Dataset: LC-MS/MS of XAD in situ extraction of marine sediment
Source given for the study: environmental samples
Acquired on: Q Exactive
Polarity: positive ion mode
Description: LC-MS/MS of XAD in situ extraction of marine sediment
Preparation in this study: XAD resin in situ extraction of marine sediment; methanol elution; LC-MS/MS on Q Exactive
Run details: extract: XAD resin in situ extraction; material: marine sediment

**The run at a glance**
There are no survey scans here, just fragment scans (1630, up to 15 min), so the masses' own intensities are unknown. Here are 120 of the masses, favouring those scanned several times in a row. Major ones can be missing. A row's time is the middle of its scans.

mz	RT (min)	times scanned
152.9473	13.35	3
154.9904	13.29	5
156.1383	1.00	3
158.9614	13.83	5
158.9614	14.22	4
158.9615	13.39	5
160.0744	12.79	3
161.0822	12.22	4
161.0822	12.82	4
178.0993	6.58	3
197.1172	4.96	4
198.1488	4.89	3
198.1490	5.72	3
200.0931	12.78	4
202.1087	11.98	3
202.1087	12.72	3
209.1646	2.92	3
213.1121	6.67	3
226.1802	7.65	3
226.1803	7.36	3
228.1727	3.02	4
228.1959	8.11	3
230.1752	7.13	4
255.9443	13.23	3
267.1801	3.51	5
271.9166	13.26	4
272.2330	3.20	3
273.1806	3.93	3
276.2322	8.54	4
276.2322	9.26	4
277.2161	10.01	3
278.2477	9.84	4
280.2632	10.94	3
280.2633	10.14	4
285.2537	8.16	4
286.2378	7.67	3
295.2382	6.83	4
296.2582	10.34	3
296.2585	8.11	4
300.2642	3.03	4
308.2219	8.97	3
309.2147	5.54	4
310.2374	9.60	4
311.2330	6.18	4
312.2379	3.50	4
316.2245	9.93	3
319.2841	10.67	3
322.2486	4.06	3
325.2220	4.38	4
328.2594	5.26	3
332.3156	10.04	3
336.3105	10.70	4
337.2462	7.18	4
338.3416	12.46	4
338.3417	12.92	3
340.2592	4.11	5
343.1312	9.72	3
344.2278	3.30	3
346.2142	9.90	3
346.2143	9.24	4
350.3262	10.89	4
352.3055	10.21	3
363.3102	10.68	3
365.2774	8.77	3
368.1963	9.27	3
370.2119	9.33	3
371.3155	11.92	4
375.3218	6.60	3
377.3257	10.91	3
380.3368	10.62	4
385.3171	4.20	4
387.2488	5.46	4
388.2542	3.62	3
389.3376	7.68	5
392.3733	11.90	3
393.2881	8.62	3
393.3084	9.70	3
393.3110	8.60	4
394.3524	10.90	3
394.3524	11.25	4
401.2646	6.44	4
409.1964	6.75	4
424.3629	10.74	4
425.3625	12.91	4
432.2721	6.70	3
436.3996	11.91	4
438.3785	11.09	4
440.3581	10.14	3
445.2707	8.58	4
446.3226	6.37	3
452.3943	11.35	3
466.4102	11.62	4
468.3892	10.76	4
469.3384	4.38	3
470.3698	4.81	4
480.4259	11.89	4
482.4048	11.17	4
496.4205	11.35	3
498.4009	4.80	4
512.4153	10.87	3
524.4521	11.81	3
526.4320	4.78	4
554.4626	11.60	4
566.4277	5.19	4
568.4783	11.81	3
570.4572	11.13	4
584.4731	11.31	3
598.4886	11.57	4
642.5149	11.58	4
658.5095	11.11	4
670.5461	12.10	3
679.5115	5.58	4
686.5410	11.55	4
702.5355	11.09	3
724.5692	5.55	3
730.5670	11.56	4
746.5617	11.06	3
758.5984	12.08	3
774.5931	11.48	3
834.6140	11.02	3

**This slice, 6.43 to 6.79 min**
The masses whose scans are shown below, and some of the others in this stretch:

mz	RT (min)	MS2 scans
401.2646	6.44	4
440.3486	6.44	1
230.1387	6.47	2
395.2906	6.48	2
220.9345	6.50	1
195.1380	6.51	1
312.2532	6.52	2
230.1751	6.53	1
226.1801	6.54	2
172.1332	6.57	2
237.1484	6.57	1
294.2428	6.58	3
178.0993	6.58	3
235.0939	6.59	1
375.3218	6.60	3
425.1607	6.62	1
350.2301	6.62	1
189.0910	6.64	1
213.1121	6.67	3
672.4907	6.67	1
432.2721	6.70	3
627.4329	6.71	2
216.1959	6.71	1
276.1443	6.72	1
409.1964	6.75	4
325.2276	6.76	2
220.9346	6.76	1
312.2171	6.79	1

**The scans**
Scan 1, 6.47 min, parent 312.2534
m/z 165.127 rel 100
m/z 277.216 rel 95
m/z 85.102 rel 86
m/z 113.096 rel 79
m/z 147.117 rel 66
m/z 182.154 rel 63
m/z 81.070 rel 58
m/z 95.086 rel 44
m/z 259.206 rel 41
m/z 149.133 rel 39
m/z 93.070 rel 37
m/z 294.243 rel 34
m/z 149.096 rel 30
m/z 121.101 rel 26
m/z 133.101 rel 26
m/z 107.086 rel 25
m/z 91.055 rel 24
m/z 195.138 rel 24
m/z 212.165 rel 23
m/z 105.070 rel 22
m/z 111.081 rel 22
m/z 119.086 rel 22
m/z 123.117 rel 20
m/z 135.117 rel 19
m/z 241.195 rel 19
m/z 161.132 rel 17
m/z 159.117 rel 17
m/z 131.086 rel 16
Ion formula C18H34NO3+; adduct and structure open. (p = 1.00).
Assigned peaks: 81.070 C6H9+ | 85.102 C6H13+ | 91.055 C7H7+ | 93.070 C7H9+ | 95.086 C7H11+ | 105.070 C8H9+ | 107.086 C8H11+ | 111.081 C7H11O+ | 113.096 C7H13O+ | 119.086 C9H11+ | 121.101 C9H13+ | 123.117 C9H15+ | 131.086 C10H11+ | 133.101 C10H13+ | 135.117 C10H15+ | 147.117 C11H15+ | 149.096 C10H13O+ | 149.133 C11H17+ | 159.117 C12H15+ | 161.132 C12H17+ | 165.127 C11H17O+ | 182.154 C11H20NO+ | 195.138 C12H19O2+ | 212.165 C12H22NO2+ | 241.195 C18H25+ | 259.206 C18H27O+ (loss of 2 H2O + NH3) | 277.216 C18H29O2+ (loss of H2O + NH3) | 294.243 C18H32NO2+ (loss of H2O)

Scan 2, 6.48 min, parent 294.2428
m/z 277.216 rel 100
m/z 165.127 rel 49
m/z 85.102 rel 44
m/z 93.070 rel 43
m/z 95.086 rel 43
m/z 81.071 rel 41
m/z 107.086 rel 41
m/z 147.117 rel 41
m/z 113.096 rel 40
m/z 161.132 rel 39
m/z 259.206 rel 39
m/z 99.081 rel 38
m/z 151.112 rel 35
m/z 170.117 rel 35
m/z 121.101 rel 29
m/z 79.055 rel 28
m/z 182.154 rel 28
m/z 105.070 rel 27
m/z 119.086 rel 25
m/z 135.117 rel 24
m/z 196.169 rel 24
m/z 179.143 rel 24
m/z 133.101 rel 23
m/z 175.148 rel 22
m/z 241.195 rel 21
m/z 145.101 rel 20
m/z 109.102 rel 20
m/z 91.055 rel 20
Ion formula C18H32NO2+; adduct and structure open. (p = 1.00).
Assigned peaks: 79.055 C6H7+ | 81.071 C6H9+ | 85.102 C6H13+ | 91.055 C7H7+ | 93.070 C7H9+ | 95.086 C7H11+ | 99.081 C6H11O+ | 105.070 C8H9+ | 107.086 C8H11+ | 109.102 C8H13+ | 113.096 C7H13O+ | 119.086 C9H11+ | 121.101 C9H13+ | 133.101 C10H13+ | 135.117 C10H15+ | 145.101 C11H13+ | 147.117 C11H15+ | 151.112 C10H15O+ | 161.132 C12H17+ | 165.127 C11H17O+ | 170.117 C9H16NO2+ | 175.148 C13H19+ | 179.143 C12H19O+ | 182.154 C11H20NO+ | 196.169 C12H22NO+ (loss of C6H10O) | 259.206 C18H27O+ (loss of H2O + NH3) | 277.216 C18H29O2+ (loss of NH3)

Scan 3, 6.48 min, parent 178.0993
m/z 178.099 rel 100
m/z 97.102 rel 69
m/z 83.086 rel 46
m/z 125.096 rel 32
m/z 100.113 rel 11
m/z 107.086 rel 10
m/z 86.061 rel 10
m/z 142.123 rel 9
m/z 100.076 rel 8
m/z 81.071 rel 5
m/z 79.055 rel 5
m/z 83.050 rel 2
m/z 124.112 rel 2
[M+H]+ of C8H16ClNO; best candidate, uncertain: 8-chlorooctanamide, NC(=O)CCCCCCCCl. (p = 0.64).
Assigned peaks: 79.055 C6H7+ | 81.071 C6H9+ | 83.086 C6H11+ (loss of C2H6ClNO) | 86.061 C4H8NO+ (loss of C4H9Cl) | 97.102 C7H13+ (loss of CH4ClNO) | 100.076 C5H10NO+ (loss of C3H7Cl) | 100.113 C6H14N+ (loss of C2H3ClO) | 142.123 C8H16NO+ (loss of HCl) | 178.099 C8H17ClNO+ precursor
Possible structures for C8H16ClNO [M+H]+ (probability): 8-chlorooctanamide, NC(=O)CCCCCCCCl: 0.64 | none of these: 0.36

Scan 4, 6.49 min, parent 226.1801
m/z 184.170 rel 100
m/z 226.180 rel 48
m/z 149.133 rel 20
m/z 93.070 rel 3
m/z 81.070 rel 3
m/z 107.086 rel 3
Ion formula C13H24NO2+; adduct and structure open. (p = 1.00).
Assigned peaks: 149.133 C11H17+ (loss of C2H7NO2) | 184.170 C11H22NO+ (loss of C2H2O) | 226.180 C13H24NO2+ precursor

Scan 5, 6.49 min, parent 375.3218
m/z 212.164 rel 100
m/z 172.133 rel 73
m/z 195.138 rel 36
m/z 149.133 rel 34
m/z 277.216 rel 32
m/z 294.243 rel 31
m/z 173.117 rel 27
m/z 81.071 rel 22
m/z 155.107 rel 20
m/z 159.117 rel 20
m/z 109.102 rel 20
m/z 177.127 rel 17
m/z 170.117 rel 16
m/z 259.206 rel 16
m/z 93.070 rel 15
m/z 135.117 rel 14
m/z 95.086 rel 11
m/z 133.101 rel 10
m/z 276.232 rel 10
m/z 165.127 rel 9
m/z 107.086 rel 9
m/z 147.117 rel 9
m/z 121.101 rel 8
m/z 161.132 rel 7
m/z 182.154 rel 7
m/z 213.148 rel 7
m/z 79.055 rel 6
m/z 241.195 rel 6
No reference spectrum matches. Formula candidates: C20H43N2O4+, score 0.56. Under C20H43N2O4+: fragments: 294.243 C18H32NO2+, 276.232 C18H30NO+, 195.138 C12H19O2+, 182.154 C11H20NO+, 177.127 C12H17O+, 173.117 C9H17O3+, 172.133 C9H18NO2+, 170.117 C9H16NO2+, 165.127 C11H17O+, 161.132 C12H17+, 159.117 C12H15+, 155.107 C9H15O2+, 149.133 C11H17+, 147.117 C11H15+, 135.117 C10H15+, 133.101 C10H13+, 121.101 C9H13+, 109.102 C8H13+, 107.086 C8H11+, 95.086 C7H11+, 93.070 C7H9+, 81.071 C6H9+, 79.055 C6H7+.

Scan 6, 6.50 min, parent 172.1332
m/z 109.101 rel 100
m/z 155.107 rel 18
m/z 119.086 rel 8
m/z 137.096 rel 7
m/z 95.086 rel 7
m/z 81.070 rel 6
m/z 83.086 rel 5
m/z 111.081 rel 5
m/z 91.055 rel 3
Ion formula C9H18NO2+; adduct and structure open. (p = 1.00).
Assigned peaks: 81.070 C6H9+ (loss of C3H9NO2) | 83.086 C6H11+ (loss of C3H7NO2) | 95.086 C7H11+ (loss of C2H7NO2) | 109.101 C8H13+ (loss of CH5NO2) | 111.081 C7H11O+ (loss of C2H7NO) | 119.086 C9H11+ (loss of 2 H2O + NH3) | 137.096 C9H13O+ (loss of H2O + NH3) | 155.107 C9H15O2+ (loss of NH3)

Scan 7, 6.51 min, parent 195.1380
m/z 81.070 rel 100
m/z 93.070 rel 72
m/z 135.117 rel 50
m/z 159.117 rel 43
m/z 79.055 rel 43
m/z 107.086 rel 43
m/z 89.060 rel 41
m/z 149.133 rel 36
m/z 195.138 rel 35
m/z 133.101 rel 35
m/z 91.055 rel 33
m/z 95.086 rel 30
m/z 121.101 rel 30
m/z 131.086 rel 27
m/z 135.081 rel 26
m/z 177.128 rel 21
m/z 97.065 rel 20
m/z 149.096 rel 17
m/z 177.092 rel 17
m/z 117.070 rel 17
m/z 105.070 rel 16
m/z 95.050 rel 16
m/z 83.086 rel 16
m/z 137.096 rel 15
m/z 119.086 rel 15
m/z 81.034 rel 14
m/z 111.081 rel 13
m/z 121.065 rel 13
Ion formula C12H19O2+; adduct and structure open. (p = 1.00).
Assigned peaks: 79.055 C6H7+ | 81.034 C5H5O+ | 81.070 C6H9+ | 83.086 C6H11+ | 91.055 C7H7+ | 93.070 C7H9+ | 95.050 C6H7O+ | 95.086 C7H11+ | 97.065 C6H9O+ (loss of C6H10O) | 105.070 C8H9+ (loss of C4H10O2) | 107.086 C8H11+ (loss of C4H8O2) | 111.081 C7H11O+ (loss of C5H8O) | 117.070 C9H9+ | 119.086 C9H11+ (loss of C3H8O2) | 121.065 C8H9O+ (loss of C4H10O) | 121.101 C9H13+ (loss of C3H6O2) | 131.086 C10H11+ | 133.101 C10H13+ (loss of C2H6O2) | 135.081 C9H11O+ (loss of C3H8O) | 135.117 C10H15+ (loss of C2H4O2) | 137.096 C9H13O+ (loss of C3H6O) | 149.096 C10H13O+ (loss of C2H6O) | 149.133 C11H17+ (loss of CH2O2) | 159.117 C12H15+ (loss of 2 H2O) | 177.128 C12H17O+ (loss of H2O) | 195.138 C12H19O2+ precursor

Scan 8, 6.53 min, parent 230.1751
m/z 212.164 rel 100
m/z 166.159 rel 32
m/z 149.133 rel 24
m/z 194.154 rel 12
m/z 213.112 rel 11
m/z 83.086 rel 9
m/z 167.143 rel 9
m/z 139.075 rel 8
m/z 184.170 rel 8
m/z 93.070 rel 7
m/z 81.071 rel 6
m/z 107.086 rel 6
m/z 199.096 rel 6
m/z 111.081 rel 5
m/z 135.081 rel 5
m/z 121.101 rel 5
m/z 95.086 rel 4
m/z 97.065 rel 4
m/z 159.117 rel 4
C12H24NO3+; most likely C12H23NO3 as [M+H]+. No structure assigned. (p = 0.98).
Assigned peaks: 81.071 C6H9+ | 83.086 C6H11+ | 93.070 C7H9+ | 107.086 C8H11+ | 111.081 C7H11O+ | 121.101 C9H13+ | 135.081 C9H11O+ | 149.133 C11H17+ | 166.159 C11H20N+ (loss of CH2O2 + H2O) | 167.143 C11H19O+ (loss of CH5NO2) | 184.170 C11H22NO+ (loss of CH2O2) | 194.154 C12H20NO+ (loss of 2 H2O) | 212.164 C12H22NO2+ (loss of H2O)
Possible structures for C12H23NO3 [M+H]+ (probability): 12-amino-12-oxododecanoic acid, NC(=O)CCCCCCCCCCC(=O)O (in silico): 0.21 | none of these: 0.79

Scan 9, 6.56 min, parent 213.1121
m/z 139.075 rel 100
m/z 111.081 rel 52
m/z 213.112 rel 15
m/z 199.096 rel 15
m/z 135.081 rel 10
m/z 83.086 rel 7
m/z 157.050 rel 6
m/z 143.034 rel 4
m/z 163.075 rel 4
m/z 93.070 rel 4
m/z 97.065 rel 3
Ion formula C11H17O4+; adduct and structure open. (p = 0.99).
Assigned peaks: 83.086 C6H11+ | 111.081 C7H11O+ | 135.081 C9H11O+ (loss of C2H6O3) | 139.075 C8H11O2+ (loss of C3H6O2) | 143.034 C6H7O4+ (loss of C5H10) | 157.050 C7H9O4+ (loss of C4H8) | 163.075 C10H11O2+ | 199.096 C10H15O4+ (loss of CH2) | 213.112 C11H17O4+ precursor

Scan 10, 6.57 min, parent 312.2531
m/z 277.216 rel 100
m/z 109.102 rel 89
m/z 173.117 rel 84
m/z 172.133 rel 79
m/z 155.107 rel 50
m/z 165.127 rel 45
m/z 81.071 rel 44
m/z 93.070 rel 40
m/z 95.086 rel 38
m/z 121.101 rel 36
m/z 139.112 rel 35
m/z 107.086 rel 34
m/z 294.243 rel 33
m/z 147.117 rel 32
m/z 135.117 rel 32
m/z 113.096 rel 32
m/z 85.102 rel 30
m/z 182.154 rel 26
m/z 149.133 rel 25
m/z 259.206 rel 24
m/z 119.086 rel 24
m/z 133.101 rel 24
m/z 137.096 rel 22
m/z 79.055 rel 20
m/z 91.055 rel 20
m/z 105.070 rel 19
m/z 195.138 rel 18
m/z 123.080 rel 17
Ion formula C18H34NO3+; adduct and structure open. (p = 0.99).
Assigned peaks: 79.055 C6H7+ | 81.071 C6H9+ | 85.102 C6H13+ | 91.055 C7H7+ | 93.070 C7H9+ | 95.086 C7H11+ | 105.070 C8H9+ | 107.086 C8H11+ | 109.102 C8H13+ | 113.096 C7H13O+ | 119.086 C9H11+ | 121.101 C9H13+ | 123.080 C8H11O+ | 133.101 C10H13+ | 135.117 C10H15+ | 137.096 C9H13O+ | 139.112 C9H15O+ | 147.117 C11H15+ | 149.133 C11H17+ | 155.107 C9H15O2+ | 165.127 C11H17O+ | 172.133 C9H18NO2+ | 173.117 C9H17O3+ | 182.154 C11H20NO+ | 195.138 C12H19O2+ | 259.206 C18H27O+ (loss of 2 H2O + NH3) | 277.216 C18H29O2+ (loss of H2O + NH3) | 294.243 C18H32NO2+ (loss of H2O)

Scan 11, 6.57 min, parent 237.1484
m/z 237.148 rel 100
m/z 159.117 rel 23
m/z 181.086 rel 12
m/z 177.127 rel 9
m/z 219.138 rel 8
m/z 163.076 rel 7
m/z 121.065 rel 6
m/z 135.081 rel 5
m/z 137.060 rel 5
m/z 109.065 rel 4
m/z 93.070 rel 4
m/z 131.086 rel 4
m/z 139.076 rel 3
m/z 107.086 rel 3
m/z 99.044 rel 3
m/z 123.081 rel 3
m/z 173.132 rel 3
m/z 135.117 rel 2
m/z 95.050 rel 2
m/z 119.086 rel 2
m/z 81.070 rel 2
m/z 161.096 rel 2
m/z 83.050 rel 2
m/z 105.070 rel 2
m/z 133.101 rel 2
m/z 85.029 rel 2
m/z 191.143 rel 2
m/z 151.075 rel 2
C14H21O3+; most likely C14H20O3 as [M+H]+. No structure assigned. (p = 0.90).
Assigned peaks: 81.070 C6H9+ | 83.050 C5H7O+ | 85.029 C4H5O2+ | 93.070 C7H9+ | 95.050 C6H7O+ | 99.044 C5H7O2+ | 105.070 C8H9+ | 107.086 C8H11+ | 109.065 C7H9O+ | 119.086 C9H11+ | 121.065 C8H9O+ | 123.081 C8H11O+ | 131.086 C10H11+ | 133.101 C10H13+ | 135.081 C9H11O+ | 135.117 C10H15+ | 137.060 C8H9O2+ | 139.076 C8H11O2+ (loss of C6H10O) | 151.075 C9H11O2+ (loss of C5H10O) | 159.117 C12H15+ (loss of C2H6O3) | 161.096 C11H13O+ (loss of C3H8O2) | 163.076 C10H11O2+ (loss of C4H10O) | 173.132 C13H17+ (loss of CH2O2 + H2O) | 177.127 C12H17O+ (loss of C2H4O2) | 181.086 C10H13O3+ (loss of C4H8) | 191.143 C13H19O+ (loss of CH2O2) | 219.138 C14H19O2+ (loss of H2O) | 237.148 C14H21O3+ precursor

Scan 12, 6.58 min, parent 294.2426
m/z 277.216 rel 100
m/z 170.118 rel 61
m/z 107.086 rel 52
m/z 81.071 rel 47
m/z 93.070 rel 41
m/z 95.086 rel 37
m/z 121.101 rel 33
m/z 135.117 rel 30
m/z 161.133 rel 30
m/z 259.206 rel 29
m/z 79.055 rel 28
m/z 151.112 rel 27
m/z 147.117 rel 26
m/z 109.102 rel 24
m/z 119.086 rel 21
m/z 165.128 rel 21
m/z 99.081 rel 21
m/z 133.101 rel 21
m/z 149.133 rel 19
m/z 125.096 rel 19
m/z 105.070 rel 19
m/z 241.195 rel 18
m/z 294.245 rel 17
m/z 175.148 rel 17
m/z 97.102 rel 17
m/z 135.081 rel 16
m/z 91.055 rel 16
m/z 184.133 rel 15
Ion formula C18H32NO2+; adduct and structure open. (p = 0.93).
Assigned peaks: 79.055 C6H7+ | 81.071 C6H9+ | 91.055 C7H7+ | 93.070 C7H9+ | 95.086 C7H11+ | 97.102 C7H13+ | 99.081 C6H11O+ | 105.070 C8H9+ | 107.086 C8H11+ | 109.102 C8H13+ | 119.086 C9H11+ | 121.101 C9H13+ | 125.096 C8H13O+ | 133.101 C10H13+ | 135.081 C9H11O+ | 135.117 C10H15+ | 147.117 C11H15+ | 149.133 C11H17+ | 151.112 C10H15O+ | 161.133 C12H17+ | 165.128 C11H17O+ | 170.118 C9H16NO2+ | 175.148 C13H19+ | 184.133 C10H18NO2+ | 241.195 C18H25+ (loss of 2 H2O + NH3) | 259.206 C18H27O+ (loss of H2O + NH3) | 277.216 C18H29O2+ (loss of NH3) | 294.245 C18H32NO2+ precursor

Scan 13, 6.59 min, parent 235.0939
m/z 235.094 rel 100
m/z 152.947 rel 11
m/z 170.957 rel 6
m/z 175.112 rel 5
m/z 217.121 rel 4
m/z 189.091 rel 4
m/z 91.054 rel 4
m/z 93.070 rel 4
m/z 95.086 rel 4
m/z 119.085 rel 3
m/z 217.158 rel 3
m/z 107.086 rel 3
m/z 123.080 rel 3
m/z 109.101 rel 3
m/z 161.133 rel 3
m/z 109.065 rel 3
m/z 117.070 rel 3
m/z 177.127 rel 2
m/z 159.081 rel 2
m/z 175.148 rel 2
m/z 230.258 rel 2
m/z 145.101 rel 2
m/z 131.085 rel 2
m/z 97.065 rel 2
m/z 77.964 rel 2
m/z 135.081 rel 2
Ion formula C11H16NaO4+; adduct and structure open. Another ion of the same compound would help confirm this.

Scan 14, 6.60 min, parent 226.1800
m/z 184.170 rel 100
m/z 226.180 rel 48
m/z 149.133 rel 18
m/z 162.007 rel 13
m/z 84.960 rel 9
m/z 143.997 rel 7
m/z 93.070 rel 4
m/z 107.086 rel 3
Ion formula C13H24NO2+; adduct and structure open. (p = 1.00).
Assigned peaks: 93.070 C7H9+ | 149.133 C11H17+ (loss of C2H7NO2) | 184.170 C11H22NO+ (loss of C2H2O) | 226.180 C13H24NO2+ precursor
Possible structures (probability): 11-acetamidoundecanoic acid, CC(=O)NCCCCCCCCCCC(=O)O as [M+H-H2O]+: 0.42 | 1-acetyl-azacyclododecan-2-one, CC(=O)N1CCCCCCCCCCC1=O as [M+H]+: 0.04 | none of these: 0.54

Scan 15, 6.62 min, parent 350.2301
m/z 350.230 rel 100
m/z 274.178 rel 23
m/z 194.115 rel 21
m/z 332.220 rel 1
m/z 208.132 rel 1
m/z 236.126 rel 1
Ion formula C18H33NNaO4+; adduct and structure open. (p = 0.98).
Assigned peaks: 194.115 C9H17NNaO2+ | 208.132 C10H19NNaO2+ | 274.178 C15H25NNaO2+ (loss of C3H8O2) | 332.220 C18H31NNaO3+ (loss of H2O) | 350.230 C18H33NNaO4+ precursor

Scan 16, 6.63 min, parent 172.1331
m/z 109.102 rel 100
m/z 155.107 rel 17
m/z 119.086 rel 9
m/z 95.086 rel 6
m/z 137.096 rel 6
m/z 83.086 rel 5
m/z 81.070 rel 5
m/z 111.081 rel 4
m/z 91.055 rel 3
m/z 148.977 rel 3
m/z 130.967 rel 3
Ion formula C9H18NO2+; adduct and structure open. (p = 1.00).
Assigned peaks: 81.070 C6H9+ (loss of C3H9NO2) | 83.086 C6H11+ (loss of C3H7NO2) | 95.086 C7H11+ (loss of C2H7NO2) | 109.102 C8H13+ (loss of CH5NO2) | 111.081 C7H11O+ (loss of C2H7NO) | 119.086 C9H11+ (loss of 2 H2O + NH3) | 137.096 C9H13O+ (loss of H2O + NH3) | 155.107 C9H15O2+ (loss of NH3)

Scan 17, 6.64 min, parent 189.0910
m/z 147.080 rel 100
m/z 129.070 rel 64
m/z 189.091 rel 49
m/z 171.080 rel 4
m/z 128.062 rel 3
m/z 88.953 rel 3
Ion formula C12H13O2+; adduct and structure open. (p = 1.00).
Assigned peaks: 129.070 C10H9+ (loss of C2H4O2) | 147.080 C10H11O+ (loss of C2H2O) | 189.091 C12H13O2+ precursor

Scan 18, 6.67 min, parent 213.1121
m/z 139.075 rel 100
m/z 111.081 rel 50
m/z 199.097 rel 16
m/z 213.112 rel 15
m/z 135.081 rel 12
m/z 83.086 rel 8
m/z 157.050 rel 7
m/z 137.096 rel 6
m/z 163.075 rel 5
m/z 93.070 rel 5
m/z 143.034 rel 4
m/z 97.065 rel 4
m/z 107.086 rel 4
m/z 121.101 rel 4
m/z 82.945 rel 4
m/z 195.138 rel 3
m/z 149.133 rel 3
Ion formula C11H17O4+; adduct and structure open. (p = 0.99).
Assigned peaks: 83.086 C6H11+ | 93.070 C7H9+ | 111.081 C7H11O+ | 135.081 C9H11O+ (loss of C2H6O3) | 137.096 C9H13O+ (loss of C2H4O3) | 139.075 C8H11O2+ (loss of C3H6O2) | 143.034 C6H7O4+ (loss of C5H10) | 157.050 C7H9O4+ (loss of C4H8) | 163.075 C10H11O2+ | 199.097 C10H15O4+ (loss of CH2) | 213.112 C11H17O4+ precursor

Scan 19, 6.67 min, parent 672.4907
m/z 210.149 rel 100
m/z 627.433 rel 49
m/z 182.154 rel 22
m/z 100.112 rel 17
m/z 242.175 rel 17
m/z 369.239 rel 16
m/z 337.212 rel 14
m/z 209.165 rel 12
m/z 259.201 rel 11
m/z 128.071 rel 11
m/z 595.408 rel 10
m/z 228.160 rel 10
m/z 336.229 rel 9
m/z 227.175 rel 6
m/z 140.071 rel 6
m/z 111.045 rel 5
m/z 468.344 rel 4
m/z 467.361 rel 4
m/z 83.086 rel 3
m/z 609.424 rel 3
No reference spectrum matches. No confident formula. Low-mass fragments fit 140.071 C7H10NO2+, 128.071 C6H10NO2+, 100.112 C6H14N+.

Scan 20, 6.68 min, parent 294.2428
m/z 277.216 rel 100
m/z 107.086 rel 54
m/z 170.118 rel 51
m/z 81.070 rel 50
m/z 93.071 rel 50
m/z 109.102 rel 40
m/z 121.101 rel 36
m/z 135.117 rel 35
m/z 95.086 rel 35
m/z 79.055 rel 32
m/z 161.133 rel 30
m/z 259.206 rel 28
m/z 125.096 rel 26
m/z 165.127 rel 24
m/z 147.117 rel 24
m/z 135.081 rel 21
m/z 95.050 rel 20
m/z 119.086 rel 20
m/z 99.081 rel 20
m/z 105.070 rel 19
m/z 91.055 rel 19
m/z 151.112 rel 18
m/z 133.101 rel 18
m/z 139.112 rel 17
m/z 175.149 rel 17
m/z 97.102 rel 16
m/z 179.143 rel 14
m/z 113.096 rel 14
Ion formula C18H32NO2+; adduct and structure open. (p = 0.93).
Assigned peaks: 79.055 C6H7+ | 81.070 C6H9+ | 91.055 C7H7+ | 93.071 C7H9+ | 95.050 C6H7O+ | 95.086 C7H11+ | 97.102 C7H13+ | 99.081 C6H11O+ | 105.070 C8H9+ | 107.086 C8H11+ | 109.102 C8H13+ | 113.096 C7H13O+ | 119.086 C9H11+ | 121.101 C9H13+ | 125.096 C8H13O+ | 133.101 C10H13+ | 135.081 C9H11O+ | 135.117 C10H15+ | 139.112 C9H15O+ | 147.117 C11H15+ | 151.112 C10H15O+ | 161.133 C12H17+ | 165.127 C11H17O+ | 170.118 C9H16NO2+ | 175.149 C13H19+ | 179.143 C12H19O+ | 259.206 C18H27O+ (loss of H2O + NH3) | 277.216 C18H29O2+ (loss of NH3)

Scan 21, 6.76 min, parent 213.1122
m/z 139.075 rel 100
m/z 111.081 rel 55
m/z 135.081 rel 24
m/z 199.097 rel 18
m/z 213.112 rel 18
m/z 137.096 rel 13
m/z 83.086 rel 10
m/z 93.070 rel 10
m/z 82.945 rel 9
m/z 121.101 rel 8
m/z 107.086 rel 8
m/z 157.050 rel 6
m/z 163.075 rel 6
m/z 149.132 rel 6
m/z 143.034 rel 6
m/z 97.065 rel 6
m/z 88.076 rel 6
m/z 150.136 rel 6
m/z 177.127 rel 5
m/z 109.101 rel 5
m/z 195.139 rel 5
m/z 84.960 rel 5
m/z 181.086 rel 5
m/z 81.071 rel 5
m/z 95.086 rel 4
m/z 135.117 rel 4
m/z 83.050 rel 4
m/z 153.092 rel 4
Ion formula C11H17O4+; adduct and structure open. (p = 0.99).
Assigned peaks: 81.071 C6H9+ | 83.050 C5H7O+ | 83.086 C6H11+ | 93.070 C7H9+ | 95.086 C7H11+ | 97.065 C6H9O+ | 107.086 C8H11+ | 109.101 C8H13+ | 111.081 C7H11O+ | 121.101 C9H13+ (loss of C2H4O4) | 135.081 C9H11O+ (loss of C2H6O3) | 135.117 C10H15+ (loss of CH2O4) | 137.096 C9H13O+ (loss of C2H4O3) | 139.075 C8H11O2+ (loss of C3H6O2) | 143.034 C6H7O4+ (loss of C5H10) | 157.050 C7H9O4+ (loss of C4H8) | 163.075 C10H11O2+ | 181.086 C10H13O3+ (loss of CH4O) | 199.097 C10H15O4+ (loss of CH2) | 213.112 C11H17O4+ precursor

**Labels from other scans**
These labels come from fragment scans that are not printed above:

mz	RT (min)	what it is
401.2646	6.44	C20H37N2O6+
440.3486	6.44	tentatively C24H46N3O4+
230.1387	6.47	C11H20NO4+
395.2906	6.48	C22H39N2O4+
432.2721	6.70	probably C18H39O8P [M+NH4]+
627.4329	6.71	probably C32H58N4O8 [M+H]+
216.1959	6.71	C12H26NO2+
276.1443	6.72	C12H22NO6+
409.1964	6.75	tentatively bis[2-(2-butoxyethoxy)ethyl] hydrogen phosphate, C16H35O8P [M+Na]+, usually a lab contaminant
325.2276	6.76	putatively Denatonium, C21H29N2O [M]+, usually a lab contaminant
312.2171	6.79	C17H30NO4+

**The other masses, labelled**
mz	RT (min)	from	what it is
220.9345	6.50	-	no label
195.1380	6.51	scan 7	C12H19O2+
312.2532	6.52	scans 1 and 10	C18H34NO3+
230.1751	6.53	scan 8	probably C12H23NO3 [M+H]+
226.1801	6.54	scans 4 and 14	C13H24NO2+
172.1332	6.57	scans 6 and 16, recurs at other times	C9H18NO2+ (perhaps background, or a peak's tail)
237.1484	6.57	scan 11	probably C14H20O3 [M+H]+
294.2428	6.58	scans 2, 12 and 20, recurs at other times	C18H32NO2+ (perhaps background, or a peak's tail)
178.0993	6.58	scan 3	tentatively 8-chlorooctanamide, C8H16ClNO [M+H]+
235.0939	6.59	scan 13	probably C11H16NaO4+
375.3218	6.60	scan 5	no label
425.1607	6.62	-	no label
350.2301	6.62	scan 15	C18H33NNaO4+
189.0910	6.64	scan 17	C12H13O2+
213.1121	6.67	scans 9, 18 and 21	C11H17O4+
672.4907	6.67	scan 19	no label
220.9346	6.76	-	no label